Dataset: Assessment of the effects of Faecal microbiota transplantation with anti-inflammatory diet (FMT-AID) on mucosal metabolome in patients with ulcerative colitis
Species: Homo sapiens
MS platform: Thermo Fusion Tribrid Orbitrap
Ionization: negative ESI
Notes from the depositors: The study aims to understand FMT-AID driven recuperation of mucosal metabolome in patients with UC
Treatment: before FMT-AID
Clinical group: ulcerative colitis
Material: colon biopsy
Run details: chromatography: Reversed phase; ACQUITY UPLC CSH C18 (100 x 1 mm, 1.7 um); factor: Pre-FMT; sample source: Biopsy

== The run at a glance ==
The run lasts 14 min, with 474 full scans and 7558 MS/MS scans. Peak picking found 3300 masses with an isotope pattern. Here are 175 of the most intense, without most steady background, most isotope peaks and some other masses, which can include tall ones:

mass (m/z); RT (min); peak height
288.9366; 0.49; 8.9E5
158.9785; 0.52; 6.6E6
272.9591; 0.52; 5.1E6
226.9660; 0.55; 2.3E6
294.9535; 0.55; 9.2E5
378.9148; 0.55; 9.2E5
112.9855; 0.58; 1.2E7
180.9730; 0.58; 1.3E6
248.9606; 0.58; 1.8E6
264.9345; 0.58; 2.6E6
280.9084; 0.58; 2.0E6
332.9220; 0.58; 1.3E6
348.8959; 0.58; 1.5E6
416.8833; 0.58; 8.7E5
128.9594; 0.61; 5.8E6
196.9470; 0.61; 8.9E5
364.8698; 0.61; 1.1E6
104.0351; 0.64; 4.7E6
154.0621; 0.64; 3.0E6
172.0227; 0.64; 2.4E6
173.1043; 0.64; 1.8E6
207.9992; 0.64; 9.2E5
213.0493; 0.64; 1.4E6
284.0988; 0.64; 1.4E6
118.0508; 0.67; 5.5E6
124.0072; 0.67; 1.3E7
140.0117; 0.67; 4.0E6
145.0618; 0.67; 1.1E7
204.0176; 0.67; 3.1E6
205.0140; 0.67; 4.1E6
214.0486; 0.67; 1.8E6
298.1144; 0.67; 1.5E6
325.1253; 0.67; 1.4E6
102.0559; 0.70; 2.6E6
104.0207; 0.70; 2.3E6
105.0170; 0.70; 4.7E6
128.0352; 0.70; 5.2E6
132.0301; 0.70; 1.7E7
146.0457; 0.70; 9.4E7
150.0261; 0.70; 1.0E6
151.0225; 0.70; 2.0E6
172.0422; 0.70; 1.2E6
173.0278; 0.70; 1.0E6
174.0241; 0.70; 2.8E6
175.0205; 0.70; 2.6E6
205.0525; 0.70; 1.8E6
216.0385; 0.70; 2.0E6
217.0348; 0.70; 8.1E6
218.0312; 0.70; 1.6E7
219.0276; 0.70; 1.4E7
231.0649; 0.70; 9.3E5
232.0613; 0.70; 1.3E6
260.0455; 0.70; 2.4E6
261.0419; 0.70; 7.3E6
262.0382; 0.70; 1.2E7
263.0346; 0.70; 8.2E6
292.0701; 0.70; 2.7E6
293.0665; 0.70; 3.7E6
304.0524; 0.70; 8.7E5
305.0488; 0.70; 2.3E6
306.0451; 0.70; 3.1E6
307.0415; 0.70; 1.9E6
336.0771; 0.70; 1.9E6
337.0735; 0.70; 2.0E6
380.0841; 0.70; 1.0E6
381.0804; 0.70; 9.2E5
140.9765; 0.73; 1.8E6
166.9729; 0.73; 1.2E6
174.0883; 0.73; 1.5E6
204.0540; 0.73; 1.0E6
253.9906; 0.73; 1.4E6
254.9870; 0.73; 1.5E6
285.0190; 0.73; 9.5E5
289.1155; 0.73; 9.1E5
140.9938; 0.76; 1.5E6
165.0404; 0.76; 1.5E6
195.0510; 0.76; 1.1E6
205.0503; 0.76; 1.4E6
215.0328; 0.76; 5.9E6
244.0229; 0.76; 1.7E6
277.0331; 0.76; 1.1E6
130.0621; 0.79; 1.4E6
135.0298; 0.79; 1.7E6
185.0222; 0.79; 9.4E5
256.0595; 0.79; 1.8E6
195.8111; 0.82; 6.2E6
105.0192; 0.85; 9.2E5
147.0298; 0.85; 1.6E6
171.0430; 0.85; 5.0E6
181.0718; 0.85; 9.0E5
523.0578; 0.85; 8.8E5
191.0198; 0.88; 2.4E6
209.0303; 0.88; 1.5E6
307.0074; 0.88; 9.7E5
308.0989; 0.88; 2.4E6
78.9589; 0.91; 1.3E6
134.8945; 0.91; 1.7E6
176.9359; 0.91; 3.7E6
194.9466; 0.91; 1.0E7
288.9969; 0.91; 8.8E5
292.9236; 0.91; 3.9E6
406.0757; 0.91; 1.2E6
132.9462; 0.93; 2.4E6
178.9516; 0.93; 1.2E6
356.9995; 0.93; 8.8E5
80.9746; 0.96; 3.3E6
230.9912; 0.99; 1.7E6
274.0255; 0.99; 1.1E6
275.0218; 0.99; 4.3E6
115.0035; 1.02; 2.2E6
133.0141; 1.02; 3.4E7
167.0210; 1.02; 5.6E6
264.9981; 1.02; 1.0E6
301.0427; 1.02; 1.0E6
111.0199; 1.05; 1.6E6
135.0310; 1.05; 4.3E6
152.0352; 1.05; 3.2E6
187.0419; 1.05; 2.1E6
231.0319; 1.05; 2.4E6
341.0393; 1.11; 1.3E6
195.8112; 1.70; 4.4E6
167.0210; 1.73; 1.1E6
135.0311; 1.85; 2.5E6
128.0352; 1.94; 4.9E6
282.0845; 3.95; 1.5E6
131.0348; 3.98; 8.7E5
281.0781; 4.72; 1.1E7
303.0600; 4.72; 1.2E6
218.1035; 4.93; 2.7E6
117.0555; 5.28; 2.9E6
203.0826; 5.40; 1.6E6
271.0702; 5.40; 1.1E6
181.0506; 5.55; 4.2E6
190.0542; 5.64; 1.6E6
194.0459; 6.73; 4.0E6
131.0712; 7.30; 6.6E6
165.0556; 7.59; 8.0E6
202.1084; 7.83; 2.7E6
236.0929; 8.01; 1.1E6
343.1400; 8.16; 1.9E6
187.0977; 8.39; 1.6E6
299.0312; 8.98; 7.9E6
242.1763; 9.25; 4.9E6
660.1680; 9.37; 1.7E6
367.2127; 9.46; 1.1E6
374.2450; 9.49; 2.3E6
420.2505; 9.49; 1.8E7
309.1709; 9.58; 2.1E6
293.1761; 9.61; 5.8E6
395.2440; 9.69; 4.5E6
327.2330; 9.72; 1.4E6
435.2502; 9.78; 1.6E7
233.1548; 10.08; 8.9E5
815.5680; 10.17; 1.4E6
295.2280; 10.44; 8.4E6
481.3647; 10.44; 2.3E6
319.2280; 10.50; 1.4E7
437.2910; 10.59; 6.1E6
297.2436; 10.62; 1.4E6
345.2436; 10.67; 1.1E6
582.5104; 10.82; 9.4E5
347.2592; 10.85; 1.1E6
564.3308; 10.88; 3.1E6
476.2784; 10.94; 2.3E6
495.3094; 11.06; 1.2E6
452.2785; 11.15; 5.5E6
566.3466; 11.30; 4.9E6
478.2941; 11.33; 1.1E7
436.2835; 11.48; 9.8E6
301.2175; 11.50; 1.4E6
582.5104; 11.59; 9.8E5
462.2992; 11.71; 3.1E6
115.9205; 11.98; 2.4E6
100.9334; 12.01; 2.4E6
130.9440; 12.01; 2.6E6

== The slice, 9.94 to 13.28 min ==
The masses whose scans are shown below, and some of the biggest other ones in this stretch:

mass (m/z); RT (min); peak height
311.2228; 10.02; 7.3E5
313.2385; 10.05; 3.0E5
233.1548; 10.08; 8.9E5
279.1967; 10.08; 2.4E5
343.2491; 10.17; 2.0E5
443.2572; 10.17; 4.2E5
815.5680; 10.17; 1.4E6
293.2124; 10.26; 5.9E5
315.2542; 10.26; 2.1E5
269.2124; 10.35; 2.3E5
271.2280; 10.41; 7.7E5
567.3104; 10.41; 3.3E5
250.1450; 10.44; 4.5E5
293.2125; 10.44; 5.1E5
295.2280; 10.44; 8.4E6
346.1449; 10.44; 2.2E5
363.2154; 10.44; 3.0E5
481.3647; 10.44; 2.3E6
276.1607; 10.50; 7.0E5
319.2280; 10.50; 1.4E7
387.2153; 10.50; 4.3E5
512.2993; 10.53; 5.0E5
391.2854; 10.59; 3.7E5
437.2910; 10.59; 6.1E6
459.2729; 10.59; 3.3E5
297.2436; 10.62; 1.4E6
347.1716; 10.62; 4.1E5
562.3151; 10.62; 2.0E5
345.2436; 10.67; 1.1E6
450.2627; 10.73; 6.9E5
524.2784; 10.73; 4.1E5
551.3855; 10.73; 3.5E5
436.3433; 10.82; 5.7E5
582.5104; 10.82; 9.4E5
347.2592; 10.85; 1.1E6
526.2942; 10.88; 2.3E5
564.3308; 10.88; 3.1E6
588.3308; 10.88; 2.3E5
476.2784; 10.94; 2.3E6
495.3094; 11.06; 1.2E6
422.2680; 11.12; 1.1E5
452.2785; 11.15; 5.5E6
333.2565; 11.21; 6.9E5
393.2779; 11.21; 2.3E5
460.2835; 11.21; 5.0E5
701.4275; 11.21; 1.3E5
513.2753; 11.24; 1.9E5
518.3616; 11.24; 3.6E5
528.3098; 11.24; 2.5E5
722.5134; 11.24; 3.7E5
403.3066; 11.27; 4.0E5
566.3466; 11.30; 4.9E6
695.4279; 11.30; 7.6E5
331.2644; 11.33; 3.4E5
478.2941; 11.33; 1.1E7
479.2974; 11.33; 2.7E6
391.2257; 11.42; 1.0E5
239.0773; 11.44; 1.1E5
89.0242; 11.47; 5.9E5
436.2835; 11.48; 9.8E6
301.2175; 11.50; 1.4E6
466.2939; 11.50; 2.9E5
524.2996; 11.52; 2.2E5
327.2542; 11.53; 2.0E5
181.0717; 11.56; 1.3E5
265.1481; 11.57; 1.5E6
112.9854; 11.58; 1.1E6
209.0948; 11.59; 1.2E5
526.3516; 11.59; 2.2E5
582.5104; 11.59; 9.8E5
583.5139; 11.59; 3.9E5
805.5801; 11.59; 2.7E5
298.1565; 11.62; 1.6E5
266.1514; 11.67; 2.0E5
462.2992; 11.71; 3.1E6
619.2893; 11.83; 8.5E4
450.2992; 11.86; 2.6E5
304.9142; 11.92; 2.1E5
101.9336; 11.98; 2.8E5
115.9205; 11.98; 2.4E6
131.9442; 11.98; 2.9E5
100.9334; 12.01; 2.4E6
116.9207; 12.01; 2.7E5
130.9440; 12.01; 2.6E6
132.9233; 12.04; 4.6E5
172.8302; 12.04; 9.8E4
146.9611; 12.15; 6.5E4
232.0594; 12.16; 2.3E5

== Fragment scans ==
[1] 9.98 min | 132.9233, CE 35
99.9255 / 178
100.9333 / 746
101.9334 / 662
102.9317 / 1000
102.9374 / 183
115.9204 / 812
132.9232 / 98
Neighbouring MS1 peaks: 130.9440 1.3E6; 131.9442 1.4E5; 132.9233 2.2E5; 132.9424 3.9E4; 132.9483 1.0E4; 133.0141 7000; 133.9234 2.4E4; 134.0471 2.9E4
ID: Reads as inorganic or metal-containing ion. (p = 0.80)

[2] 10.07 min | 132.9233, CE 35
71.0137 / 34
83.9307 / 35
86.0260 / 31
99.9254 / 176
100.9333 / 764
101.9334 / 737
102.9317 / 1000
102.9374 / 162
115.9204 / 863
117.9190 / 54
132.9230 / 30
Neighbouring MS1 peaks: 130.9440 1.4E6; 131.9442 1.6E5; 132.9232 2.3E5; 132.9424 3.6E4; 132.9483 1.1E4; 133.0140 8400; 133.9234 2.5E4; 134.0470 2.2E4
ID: Reads as inorganic or metal-containing ion. (p = 0.80)

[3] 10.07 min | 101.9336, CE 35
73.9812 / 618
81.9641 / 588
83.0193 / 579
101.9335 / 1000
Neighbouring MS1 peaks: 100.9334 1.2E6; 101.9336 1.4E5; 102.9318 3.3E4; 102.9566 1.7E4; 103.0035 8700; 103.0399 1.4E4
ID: Reads as inorganic or metal-containing ion. A better scan would help confirm this. (p = 0.78)

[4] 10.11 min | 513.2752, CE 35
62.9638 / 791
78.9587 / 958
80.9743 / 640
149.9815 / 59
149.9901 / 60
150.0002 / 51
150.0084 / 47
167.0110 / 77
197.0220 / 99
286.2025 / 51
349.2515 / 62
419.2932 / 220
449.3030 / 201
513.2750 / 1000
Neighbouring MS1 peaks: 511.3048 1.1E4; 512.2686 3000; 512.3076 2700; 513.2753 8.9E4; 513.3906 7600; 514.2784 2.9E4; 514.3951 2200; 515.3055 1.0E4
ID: Formula candidates: C23H47O8P2-, score 0.77. Under C23H47O8P2-: assigned product ions: 419.2932 C22H44O5P-, 349.2515 C18H38O4P-, 167.0110 C4H8O5P-, 80.9743 H2O3P-, 78.9587 O3P-. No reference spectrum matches.

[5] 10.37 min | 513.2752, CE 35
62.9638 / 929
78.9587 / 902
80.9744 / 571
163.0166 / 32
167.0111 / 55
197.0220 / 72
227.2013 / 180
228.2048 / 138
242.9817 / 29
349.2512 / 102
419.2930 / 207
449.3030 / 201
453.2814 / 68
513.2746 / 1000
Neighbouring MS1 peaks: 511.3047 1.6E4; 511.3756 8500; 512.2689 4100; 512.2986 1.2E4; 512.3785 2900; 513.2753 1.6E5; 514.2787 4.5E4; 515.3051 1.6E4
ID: Formula only (level 4): ion C23H47O8P2-; adduct uncertain.
Peak formulas, by exact mass:
78.9587: O3P-
80.9744: H2O3P-
167.0111: C4H8O5P-
227.2013: C14H27O2-
349.2512: C18H38O4P-
419.2930: C22H44O5P- (loss of CH3O3P)
513.2746: C23H47O8P2- precursor

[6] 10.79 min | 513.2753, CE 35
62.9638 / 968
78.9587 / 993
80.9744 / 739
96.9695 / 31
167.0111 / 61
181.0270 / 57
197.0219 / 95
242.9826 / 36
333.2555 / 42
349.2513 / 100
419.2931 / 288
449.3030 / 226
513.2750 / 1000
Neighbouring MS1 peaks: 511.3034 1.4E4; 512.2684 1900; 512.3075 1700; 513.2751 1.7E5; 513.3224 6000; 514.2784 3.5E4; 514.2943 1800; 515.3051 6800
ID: Precursor ion composition C23H47O8P2-; no structure assigned.
Peak formulas, by exact mass:
78.9587: O3P-
80.9744: H2O3P-
167.0111: C4H8O5P-
181.0270: C5H10O5P-
333.2555: C18H38O3P-
349.2513: C18H38O4P-
419.2931: C22H44O5P- (loss of CH3O3P)
513.2750: C23H47O8P2- precursor

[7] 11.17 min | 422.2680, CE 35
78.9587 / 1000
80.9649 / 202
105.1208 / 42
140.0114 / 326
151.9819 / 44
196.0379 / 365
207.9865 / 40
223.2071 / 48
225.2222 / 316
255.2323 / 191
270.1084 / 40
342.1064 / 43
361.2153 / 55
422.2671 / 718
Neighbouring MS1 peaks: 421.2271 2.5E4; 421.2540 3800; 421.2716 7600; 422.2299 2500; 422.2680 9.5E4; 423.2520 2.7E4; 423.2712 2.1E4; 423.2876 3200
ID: The ion is C20H41NO6P-. (p = 1.00). Class: Glycerophospholipids.
Peak formulas, by exact mass:
78.9587: O3P-
140.0114: C2H7NO4P-
196.0379: C5H11NO5P-
223.2071: C15H27O-
225.2222: C15H29O-
255.2323: C16H31O2-
422.2671: C20H41NO6P- precursor

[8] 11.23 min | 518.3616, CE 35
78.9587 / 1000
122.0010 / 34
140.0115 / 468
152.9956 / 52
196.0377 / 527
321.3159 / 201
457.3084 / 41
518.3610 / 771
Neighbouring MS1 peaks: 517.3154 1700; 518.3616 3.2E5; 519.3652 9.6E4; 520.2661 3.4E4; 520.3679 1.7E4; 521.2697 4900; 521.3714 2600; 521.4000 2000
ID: The ion is C27H53NO6P-. (p = 1.00). Class: Glycerophospholipids.
Peak formulas, by exact mass:
78.9587: O3P-
140.0115: C2H7NO4P-
152.9956: C3H6O5P-
196.0377: C5H11NO5P-
321.3159: C22H41O-
457.3084: C25H46O5P- (loss of C2H7NO)
518.3610: C27H53NO6P- precursor

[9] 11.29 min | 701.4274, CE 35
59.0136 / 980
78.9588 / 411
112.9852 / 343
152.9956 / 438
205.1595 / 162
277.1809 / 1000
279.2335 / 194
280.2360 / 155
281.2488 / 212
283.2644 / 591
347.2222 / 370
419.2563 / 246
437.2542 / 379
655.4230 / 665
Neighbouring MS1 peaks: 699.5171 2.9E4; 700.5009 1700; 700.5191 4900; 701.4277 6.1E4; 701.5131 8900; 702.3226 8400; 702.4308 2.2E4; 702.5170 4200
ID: The ion is C40H61O10-. (p = 0.97). Class: Benzene and substituted derivatives.
Peak formulas, by exact mass:
59.0136: C2H3O2-
205.1595: C14H21O-
277.1809: C17H25O3-
281.2488: C18H33O2-
283.2644: C18H35O2-
347.2222: C21H31O4-
437.2542: C24H37O7-

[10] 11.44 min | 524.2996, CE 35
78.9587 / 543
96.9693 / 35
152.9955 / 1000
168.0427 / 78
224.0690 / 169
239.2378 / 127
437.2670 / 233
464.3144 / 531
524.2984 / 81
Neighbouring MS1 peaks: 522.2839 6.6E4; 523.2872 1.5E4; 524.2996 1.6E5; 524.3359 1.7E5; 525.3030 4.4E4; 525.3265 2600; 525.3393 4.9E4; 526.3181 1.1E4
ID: The ion is C24H47NO9P-. (p = 1.00). Class: Glycerophospholipids.
Peak formulas, by exact mass:
78.9587: O3P-
152.9955: C3H6O5P-
168.0427: C4H11NO4P-
224.0690: C7H15NO5P-
239.2378: C16H31O-
437.2670: C21H42O7P- (loss of C3H5NO2)
524.2984: C24H47NO9P- precursor

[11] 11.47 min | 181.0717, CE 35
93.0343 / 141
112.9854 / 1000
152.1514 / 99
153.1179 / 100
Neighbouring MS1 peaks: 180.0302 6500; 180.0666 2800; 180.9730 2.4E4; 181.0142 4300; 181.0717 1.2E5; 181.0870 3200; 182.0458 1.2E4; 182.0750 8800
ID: Ion formula probably C6H13O6-. A better scan would help confirm this. Much of the strong signal is not assigned to this ion.

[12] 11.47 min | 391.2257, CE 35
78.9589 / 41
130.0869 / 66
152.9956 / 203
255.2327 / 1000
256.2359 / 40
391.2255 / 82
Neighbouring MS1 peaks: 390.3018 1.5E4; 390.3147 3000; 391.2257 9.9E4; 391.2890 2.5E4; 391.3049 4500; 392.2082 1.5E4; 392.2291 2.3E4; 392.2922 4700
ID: [M-H]- of C19H37O6P; a weak lead is CPA(16:0/0:0), CCCCCCCCCCCCCCCC(=O)OCC1COP(=O)(O)O1 or something close to it. (p = 0.61). Class: Glycerophospholipids.
Peak formulas, by exact mass:
78.9589: O3P-
152.9956: C3H6O5P-
255.2327: C16H31O2-
391.2255: C19H36O6P- precursor

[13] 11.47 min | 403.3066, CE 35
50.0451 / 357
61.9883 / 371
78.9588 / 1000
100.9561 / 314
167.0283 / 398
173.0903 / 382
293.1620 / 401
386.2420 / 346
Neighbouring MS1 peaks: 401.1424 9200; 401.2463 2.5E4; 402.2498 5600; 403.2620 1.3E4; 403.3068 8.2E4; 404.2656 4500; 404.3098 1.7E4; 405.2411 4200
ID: Ion formula probably C22H43O6-. Much of the strong signal is not assigned to this ion.

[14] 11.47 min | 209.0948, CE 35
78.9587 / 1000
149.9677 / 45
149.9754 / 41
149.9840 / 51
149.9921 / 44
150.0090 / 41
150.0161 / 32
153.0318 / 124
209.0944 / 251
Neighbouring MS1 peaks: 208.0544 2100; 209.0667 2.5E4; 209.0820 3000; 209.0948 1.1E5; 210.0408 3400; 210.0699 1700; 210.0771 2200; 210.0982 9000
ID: Ion C8H18O4P-, likely [M-H]- of C8H19O4P; structure open. (p = 0.96). Class: Organic phosphoric acids and derivatives.
Peak formulas, by exact mass:
78.9587: O3P-
153.0318: C4H10O4P- (loss of C4H8)
209.0944: C8H18O4P- precursor
Candidates for C8H19O4P [M-H]-, with the chance of each:
Di-n-butyl phosphate, CCCCOP(=O)(O)OCCCC 0.36
bis(2-methylpropyl) hydrogen phosphate, CC(C)COP(=O)(O)OCC(C)C 0.09
ditert-butyl hydrogen phosphate, CC(C)(C)OP(=O)(O)OC(C)(C)C 0.04
not listed 0.51

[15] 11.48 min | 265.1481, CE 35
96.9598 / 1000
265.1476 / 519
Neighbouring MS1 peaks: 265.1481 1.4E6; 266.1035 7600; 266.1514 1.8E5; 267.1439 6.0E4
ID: Likely Dodecyl sulfate, CCCCCCCCCCCCOS(=O)(=O)O or a close isomer (C12H26O4S, [M-H]-). (p = 0.79). Class: Organic sulfuric acids and derivatives.
Peak formulas, by exact mass:
96.9598: HO4S-
265.1476: C12H25O4S- precursor

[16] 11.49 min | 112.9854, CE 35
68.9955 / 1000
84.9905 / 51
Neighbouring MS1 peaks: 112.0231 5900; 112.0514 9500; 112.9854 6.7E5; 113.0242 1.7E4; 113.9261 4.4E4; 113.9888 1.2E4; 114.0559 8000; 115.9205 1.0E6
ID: Ion C2F3O2-, likely [M-H]- of C2HF3O2; structure open. (p = 0.92). Class: Carboxylic acids and derivatives. A better scan would help confirm this.
Peak formulas, by exact mass:
68.9955: CF3- (loss of CO2)
84.9905: CF3O- (loss of CO)
Candidates for C2HF3O2 [M-H]-, with the chance of each:
Trifluoroacetic acid, O=C(O)C(F)(F)F 0.44
2,2-difluoro-2-hydroxyacetyl fluoride, O=C(F)C(O)(F)F 0.11
difluoromethyl carbonofluoridate, O=C(F)OC(F)F 0.03
not listed 0.42

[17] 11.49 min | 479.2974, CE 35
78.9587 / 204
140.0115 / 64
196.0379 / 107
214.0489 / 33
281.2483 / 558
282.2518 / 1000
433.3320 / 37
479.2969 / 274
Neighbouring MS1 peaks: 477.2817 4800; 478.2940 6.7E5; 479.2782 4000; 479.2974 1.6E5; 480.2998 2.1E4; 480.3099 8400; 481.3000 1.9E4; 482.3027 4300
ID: The ion is C23H45NO7P-. The selected precursor is its M+1 isotope peak.

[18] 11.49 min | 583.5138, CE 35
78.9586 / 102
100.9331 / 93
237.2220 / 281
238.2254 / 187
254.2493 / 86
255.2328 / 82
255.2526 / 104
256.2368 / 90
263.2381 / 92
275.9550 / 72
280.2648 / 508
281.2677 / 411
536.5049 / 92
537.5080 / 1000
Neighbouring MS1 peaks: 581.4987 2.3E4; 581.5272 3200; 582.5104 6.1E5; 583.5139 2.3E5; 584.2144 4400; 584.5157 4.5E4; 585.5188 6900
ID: The ion is C35H68NO5-. The selected precursor is its M+1 isotope peak.

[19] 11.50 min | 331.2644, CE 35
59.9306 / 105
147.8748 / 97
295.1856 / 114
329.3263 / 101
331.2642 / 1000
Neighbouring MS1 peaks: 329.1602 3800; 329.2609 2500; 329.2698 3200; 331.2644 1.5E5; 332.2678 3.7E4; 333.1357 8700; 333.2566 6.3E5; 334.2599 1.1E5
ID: Ion formula probably C22H35O2-.

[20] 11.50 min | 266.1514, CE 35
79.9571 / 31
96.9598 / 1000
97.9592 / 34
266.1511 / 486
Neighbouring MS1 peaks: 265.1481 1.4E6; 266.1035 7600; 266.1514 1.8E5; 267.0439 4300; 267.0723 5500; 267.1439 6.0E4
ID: Likely Dodecyl sulfate, CCCCCCCCCCCCOS(=O)(=O)O or a close isomer (C12H26O4S, [M-H]-). (p = 0.74) Class: Organic sulfuric acids and derivatives. The selected precursor is its M+1 isotope peak.

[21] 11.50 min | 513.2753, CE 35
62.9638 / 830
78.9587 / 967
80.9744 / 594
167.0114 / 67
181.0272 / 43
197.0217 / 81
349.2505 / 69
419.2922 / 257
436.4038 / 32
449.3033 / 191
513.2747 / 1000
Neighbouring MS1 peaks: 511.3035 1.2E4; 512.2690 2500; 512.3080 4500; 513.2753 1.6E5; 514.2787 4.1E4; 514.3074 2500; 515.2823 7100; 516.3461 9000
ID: Formula candidates: C23H47O8P2-, score 0.90. Under C23H47O8P2-: fragment formulas: 419.2922 C22H44O5P-, 349.2505 C18H38O4P-, 181.0272 C5H10O5P-, 167.0114 C4H8O5P-, 80.9744 H2O3P-, 78.9587 O3P-. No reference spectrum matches.

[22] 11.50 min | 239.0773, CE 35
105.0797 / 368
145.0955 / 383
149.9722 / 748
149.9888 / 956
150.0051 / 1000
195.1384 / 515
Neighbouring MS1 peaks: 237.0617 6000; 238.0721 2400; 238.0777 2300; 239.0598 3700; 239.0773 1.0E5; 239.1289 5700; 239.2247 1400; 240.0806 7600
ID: Ion formula probably C8H15O8-. A better scan would help confirm this. Much of the strong signal is not assigned to this ion.

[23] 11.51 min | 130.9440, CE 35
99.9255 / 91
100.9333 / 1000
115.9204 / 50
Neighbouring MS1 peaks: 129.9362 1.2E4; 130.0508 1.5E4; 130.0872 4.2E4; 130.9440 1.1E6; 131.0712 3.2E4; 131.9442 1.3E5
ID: Reads as inorganic or metal-containing ion. (p = 0.80)

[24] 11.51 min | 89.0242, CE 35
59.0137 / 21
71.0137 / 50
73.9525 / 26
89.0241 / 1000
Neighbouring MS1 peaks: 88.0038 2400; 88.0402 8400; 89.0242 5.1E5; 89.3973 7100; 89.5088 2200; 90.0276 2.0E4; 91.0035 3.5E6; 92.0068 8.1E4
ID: Ion formula probably C3H5O3-. (p = 0.52).
Peak formulas, by exact mass:
59.0137: C2H3O2- (loss of CH2O)
71.0137: C3H3O2- (loss of H2O)
89.0241: C3H5O3- precursor
Candidates for C3H6O3 [M-H]-, with the chance of each:
Dihydroxyacetone, O=C(CO)CO 0.27
not listed 0.73

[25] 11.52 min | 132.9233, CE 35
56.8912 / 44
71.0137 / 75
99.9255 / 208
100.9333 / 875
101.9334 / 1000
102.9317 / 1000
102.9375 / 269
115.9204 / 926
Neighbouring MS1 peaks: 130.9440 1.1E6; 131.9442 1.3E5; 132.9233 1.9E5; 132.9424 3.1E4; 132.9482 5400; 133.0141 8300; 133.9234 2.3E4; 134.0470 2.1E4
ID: Reads as inorganic or metal-containing ion. (p = 0.80)

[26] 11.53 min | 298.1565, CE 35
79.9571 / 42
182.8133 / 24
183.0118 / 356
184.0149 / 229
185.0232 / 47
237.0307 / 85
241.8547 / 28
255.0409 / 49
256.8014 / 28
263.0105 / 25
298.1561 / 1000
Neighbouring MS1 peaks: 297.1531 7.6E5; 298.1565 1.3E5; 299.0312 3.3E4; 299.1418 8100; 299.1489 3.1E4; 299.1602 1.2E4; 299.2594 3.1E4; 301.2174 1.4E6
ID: The ion is C16H25O3S-. The selected precursor is its M+1 isotope peak.

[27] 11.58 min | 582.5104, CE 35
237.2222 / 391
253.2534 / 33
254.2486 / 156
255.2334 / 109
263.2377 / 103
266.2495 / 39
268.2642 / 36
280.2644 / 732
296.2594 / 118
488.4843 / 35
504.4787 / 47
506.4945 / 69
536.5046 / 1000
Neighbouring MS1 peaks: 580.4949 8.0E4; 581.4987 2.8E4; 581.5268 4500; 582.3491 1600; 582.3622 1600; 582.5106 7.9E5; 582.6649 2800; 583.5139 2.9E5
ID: The ion is C35H68NO5-. (p = 1.00). Class: Sphingolipids.
Peak formulas, by exact mass:
237.2222: C16H29O-
254.2486: C16H32NO-
263.2377: C18H31O-
280.2644: C18H34NO-
296.2594: C18H34NO2-
504.4787: C33H62NO2- (loss of C2H6O3)
536.5046: C34H66NO3- (loss of CH2O2)

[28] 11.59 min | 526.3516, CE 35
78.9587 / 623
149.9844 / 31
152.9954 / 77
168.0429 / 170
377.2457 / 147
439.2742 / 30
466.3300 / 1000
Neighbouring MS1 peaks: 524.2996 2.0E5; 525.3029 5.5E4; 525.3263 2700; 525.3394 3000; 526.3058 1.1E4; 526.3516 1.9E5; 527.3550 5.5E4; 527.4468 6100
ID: The ion is C25H53NO8P-. (p = 0.98). Class: Glycerophospholipids.
Peak formulas, by exact mass:
78.9587: O3P-
152.9954: C3H6O5P-
168.0429: C4H11NO4P-
377.2457: C19H38O5P-
466.3300: C23H49NO6P- (loss of C2H4O2)

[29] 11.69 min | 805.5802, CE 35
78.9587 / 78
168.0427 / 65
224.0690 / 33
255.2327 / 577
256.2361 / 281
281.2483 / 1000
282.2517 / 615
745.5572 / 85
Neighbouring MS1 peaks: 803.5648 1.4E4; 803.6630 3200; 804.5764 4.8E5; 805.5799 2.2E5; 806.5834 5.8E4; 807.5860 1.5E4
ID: Likely the lipid PC 34:1 (C42H82NO8P, [M+HCOO]-). The selected precursor is its M+1 isotope peak. (p = 0.83)

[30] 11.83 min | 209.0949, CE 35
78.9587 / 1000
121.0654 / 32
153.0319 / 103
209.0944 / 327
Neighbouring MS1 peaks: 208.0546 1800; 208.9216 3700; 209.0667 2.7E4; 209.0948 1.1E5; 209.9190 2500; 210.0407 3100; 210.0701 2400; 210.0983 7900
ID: Ion C8H18O4P-, likely [M-H]- of C8H19O4P; structure open. (p = 0.96). Class: Organic phosphoric acids and derivatives.
Peak formulas, by exact mass:
78.9587: O3P-
153.0319: C4H10O4P- (loss of C4H8)
209.0944: C8H18O4P- precursor
Candidates for C8H19O4P [M-H]-, with the chance of each:
Di-n-butyl phosphate, CCCCOP(=O)(O)OCCCC 0.31
Octyl dihydrogen phosphate, CCCCCCCCOP(=O)(O)O 0.08
not listed 0.61

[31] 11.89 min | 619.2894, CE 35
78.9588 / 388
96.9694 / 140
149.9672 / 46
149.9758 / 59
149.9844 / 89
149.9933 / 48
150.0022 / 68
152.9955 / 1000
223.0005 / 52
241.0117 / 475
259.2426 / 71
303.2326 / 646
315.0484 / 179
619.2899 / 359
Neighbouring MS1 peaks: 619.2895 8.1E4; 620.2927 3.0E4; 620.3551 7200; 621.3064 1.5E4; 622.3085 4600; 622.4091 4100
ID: Fragments are those of a lysophosphatidylinositol. Mass fits LPI 20:4, C29H49O12P, as [M-H]-.
Peak formulas, by exact mass:
78.9588: O3P-
96.9694: H2O4P-
152.9955: C3H6O5P-
223.0005: C6H8O7P-
241.0117: C6H10O8P-
259.2426: C19H31-
303.2326: C20H31O2-
315.0484: C9H16O10P-
619.2899: C29H48O12P- precursor

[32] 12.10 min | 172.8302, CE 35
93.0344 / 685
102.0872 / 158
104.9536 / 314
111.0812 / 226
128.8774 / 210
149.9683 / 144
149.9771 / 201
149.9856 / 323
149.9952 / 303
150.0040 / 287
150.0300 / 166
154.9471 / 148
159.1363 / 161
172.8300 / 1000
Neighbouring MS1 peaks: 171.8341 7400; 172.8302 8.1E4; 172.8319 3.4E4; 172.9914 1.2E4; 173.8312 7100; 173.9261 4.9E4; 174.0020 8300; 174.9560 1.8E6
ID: No formula scored well. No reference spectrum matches. The spectrum may be mixed.

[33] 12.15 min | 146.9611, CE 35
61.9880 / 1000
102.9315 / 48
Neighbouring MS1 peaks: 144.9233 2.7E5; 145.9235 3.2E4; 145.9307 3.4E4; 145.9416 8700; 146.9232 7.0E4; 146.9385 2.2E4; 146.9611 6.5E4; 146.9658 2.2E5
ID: Reads as inorganic or metal-containing ion. (p = 0.80) The spectrum may be mixed.

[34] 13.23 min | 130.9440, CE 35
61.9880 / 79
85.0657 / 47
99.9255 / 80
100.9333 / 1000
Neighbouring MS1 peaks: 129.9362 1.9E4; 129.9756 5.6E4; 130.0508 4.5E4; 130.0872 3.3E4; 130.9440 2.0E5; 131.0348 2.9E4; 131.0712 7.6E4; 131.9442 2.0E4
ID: Reads as inorganic or metal-containing ion. (p = 0.80)

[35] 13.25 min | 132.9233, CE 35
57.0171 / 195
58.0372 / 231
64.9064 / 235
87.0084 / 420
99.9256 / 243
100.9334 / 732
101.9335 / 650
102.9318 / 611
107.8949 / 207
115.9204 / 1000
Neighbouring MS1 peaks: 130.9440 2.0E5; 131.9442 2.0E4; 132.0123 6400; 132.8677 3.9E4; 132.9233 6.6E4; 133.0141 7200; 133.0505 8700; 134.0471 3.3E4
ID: Reads as inorganic or metal-containing ion. (p = 0.80) The spectrum may be mixed.

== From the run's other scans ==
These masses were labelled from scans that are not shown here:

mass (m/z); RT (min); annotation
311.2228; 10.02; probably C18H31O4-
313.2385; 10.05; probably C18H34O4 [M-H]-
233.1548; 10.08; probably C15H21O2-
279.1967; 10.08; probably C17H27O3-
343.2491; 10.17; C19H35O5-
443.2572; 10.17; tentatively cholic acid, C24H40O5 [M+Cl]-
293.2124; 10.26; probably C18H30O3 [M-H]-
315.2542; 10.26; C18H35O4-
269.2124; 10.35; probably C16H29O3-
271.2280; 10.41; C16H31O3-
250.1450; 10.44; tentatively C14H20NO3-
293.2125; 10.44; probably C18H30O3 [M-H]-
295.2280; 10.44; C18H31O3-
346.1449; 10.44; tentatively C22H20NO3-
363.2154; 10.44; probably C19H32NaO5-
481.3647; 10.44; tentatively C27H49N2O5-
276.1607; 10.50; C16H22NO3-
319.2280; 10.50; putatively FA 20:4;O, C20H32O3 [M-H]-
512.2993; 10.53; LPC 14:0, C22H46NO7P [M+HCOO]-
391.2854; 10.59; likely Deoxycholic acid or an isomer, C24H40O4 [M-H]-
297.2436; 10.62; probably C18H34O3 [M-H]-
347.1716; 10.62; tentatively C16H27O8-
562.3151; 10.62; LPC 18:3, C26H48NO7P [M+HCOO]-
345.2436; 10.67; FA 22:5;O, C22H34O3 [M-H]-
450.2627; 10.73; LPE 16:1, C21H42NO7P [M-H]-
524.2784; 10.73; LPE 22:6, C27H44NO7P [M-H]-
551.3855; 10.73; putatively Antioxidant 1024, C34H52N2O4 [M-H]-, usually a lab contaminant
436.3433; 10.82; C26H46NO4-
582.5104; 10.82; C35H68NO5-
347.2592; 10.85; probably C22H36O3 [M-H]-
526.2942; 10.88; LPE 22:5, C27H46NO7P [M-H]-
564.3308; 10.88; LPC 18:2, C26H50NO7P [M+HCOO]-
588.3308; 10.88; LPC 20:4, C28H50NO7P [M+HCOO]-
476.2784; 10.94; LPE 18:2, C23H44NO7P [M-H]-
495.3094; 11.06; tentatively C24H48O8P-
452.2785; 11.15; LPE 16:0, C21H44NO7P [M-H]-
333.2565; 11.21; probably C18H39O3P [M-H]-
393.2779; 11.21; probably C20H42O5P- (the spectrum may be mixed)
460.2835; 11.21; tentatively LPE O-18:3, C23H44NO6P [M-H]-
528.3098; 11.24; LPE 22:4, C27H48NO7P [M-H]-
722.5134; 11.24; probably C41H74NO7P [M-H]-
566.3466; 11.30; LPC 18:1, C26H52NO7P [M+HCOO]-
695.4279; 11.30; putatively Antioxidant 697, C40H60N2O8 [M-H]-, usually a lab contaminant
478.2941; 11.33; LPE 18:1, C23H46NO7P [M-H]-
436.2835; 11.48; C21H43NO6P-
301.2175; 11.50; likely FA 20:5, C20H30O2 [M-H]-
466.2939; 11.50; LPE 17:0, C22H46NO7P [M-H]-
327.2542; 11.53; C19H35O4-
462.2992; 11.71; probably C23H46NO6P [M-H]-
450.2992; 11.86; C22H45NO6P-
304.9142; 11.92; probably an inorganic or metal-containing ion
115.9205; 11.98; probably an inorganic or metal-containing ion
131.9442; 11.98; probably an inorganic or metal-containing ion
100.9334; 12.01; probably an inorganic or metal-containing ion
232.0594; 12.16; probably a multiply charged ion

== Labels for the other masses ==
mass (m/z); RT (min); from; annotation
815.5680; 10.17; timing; probably [2M-H]- of the molecule that gives 443.2572 (tentatively cholic acid)
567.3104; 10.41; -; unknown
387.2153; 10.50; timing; probably [M-H+HCOONa]- of the molecule that gives 319.2280 (putatively FA 20:4;O)
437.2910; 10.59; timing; probably [M+HCOO]- of the molecule that gives 391.2854 (likely Deoxycholic acid or an isomer)
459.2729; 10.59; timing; probably [M-H+HCOONa]- of the molecule that gives 391.2854 (likely Deoxycholic acid or an isomer)
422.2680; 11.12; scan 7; C20H41NO6P-
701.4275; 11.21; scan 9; C40H61O10-
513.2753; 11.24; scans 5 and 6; C23H47O8P2-
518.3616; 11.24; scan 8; C27H53NO6P-
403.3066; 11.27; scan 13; tentatively C22H43O6- (the spectrum may be mixed)
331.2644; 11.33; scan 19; tentatively C22H35O2-
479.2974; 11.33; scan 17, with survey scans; probably an isotope peak of 478.2941
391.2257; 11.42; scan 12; tentatively CPA(16:0/0:0) or an isomer, C19H37O6P [M-H]-
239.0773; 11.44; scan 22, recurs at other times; tentatively C8H15O8- (the spectrum may be mixed) (perhaps background, or a peak's tail)
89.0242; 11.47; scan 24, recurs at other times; tentatively C3H5O3- (perhaps background, or a peak's tail)
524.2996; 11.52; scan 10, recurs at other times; C24H47NO9P- (perhaps background, or a peak's tail)
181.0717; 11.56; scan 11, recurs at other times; tentatively C6H13O6- (the spectrum may be mixed) (perhaps background, or a peak's tail)
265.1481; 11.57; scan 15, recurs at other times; likely Dodecyl sulfate or an isomer, C12H26O4S [M-H]-, usually a lab contaminant (perhaps background, or a peak's tail)
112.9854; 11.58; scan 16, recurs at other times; probably C2HF3O2 [M-H]- (perhaps background, or a peak's tail)
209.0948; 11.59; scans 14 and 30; probably C8H19O4P [M-H]-
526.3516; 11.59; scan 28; C25H53NO8P-
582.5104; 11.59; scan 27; C35H68NO5-
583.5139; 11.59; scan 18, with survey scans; probably an isotope peak of 582.5104
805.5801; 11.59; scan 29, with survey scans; probably an isotope peak of 804.5765
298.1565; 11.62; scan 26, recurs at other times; perhaps an isotope peak of C16H25O3S- (perhaps background, or a peak's tail)
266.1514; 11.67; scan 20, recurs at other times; perhaps an isotope peak of C12H25O4S- (perhaps background, or a peak's tail)
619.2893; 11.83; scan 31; LPI 20:4, C29H49O12P [M-H]-
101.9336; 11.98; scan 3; probably an inorganic or metal-containing ion
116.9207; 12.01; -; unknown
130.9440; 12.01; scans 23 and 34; probably an inorganic or metal-containing ion
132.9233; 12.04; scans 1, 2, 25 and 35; probably an inorganic or metal-containing ion
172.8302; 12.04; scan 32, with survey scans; probably an isotope peak of 170.8332
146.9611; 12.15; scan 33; probably an inorganic or metal-containing ion

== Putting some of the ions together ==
- At 10.17 min, 2 masses probably come from one molecule, tentatively cholic acid (C24H40O5): 443.2572 [M+Cl]- and 815.5680 [2M-H]-.
- At 10.50 min, 2 masses probably come from one molecule, putatively FA 20:4;O (C20H32O3): 319.2280 [M-H]- and 387.2153 [M-H+HCOONa]-.
- At 10.59 min, 3 masses probably come from one molecule, likely Deoxycholic acid or an isomer (C24H40O4): 391.2854 [M-H]-, 437.2910 [M+HCOO]- and 459.2729 [M-H+HCOONa]-.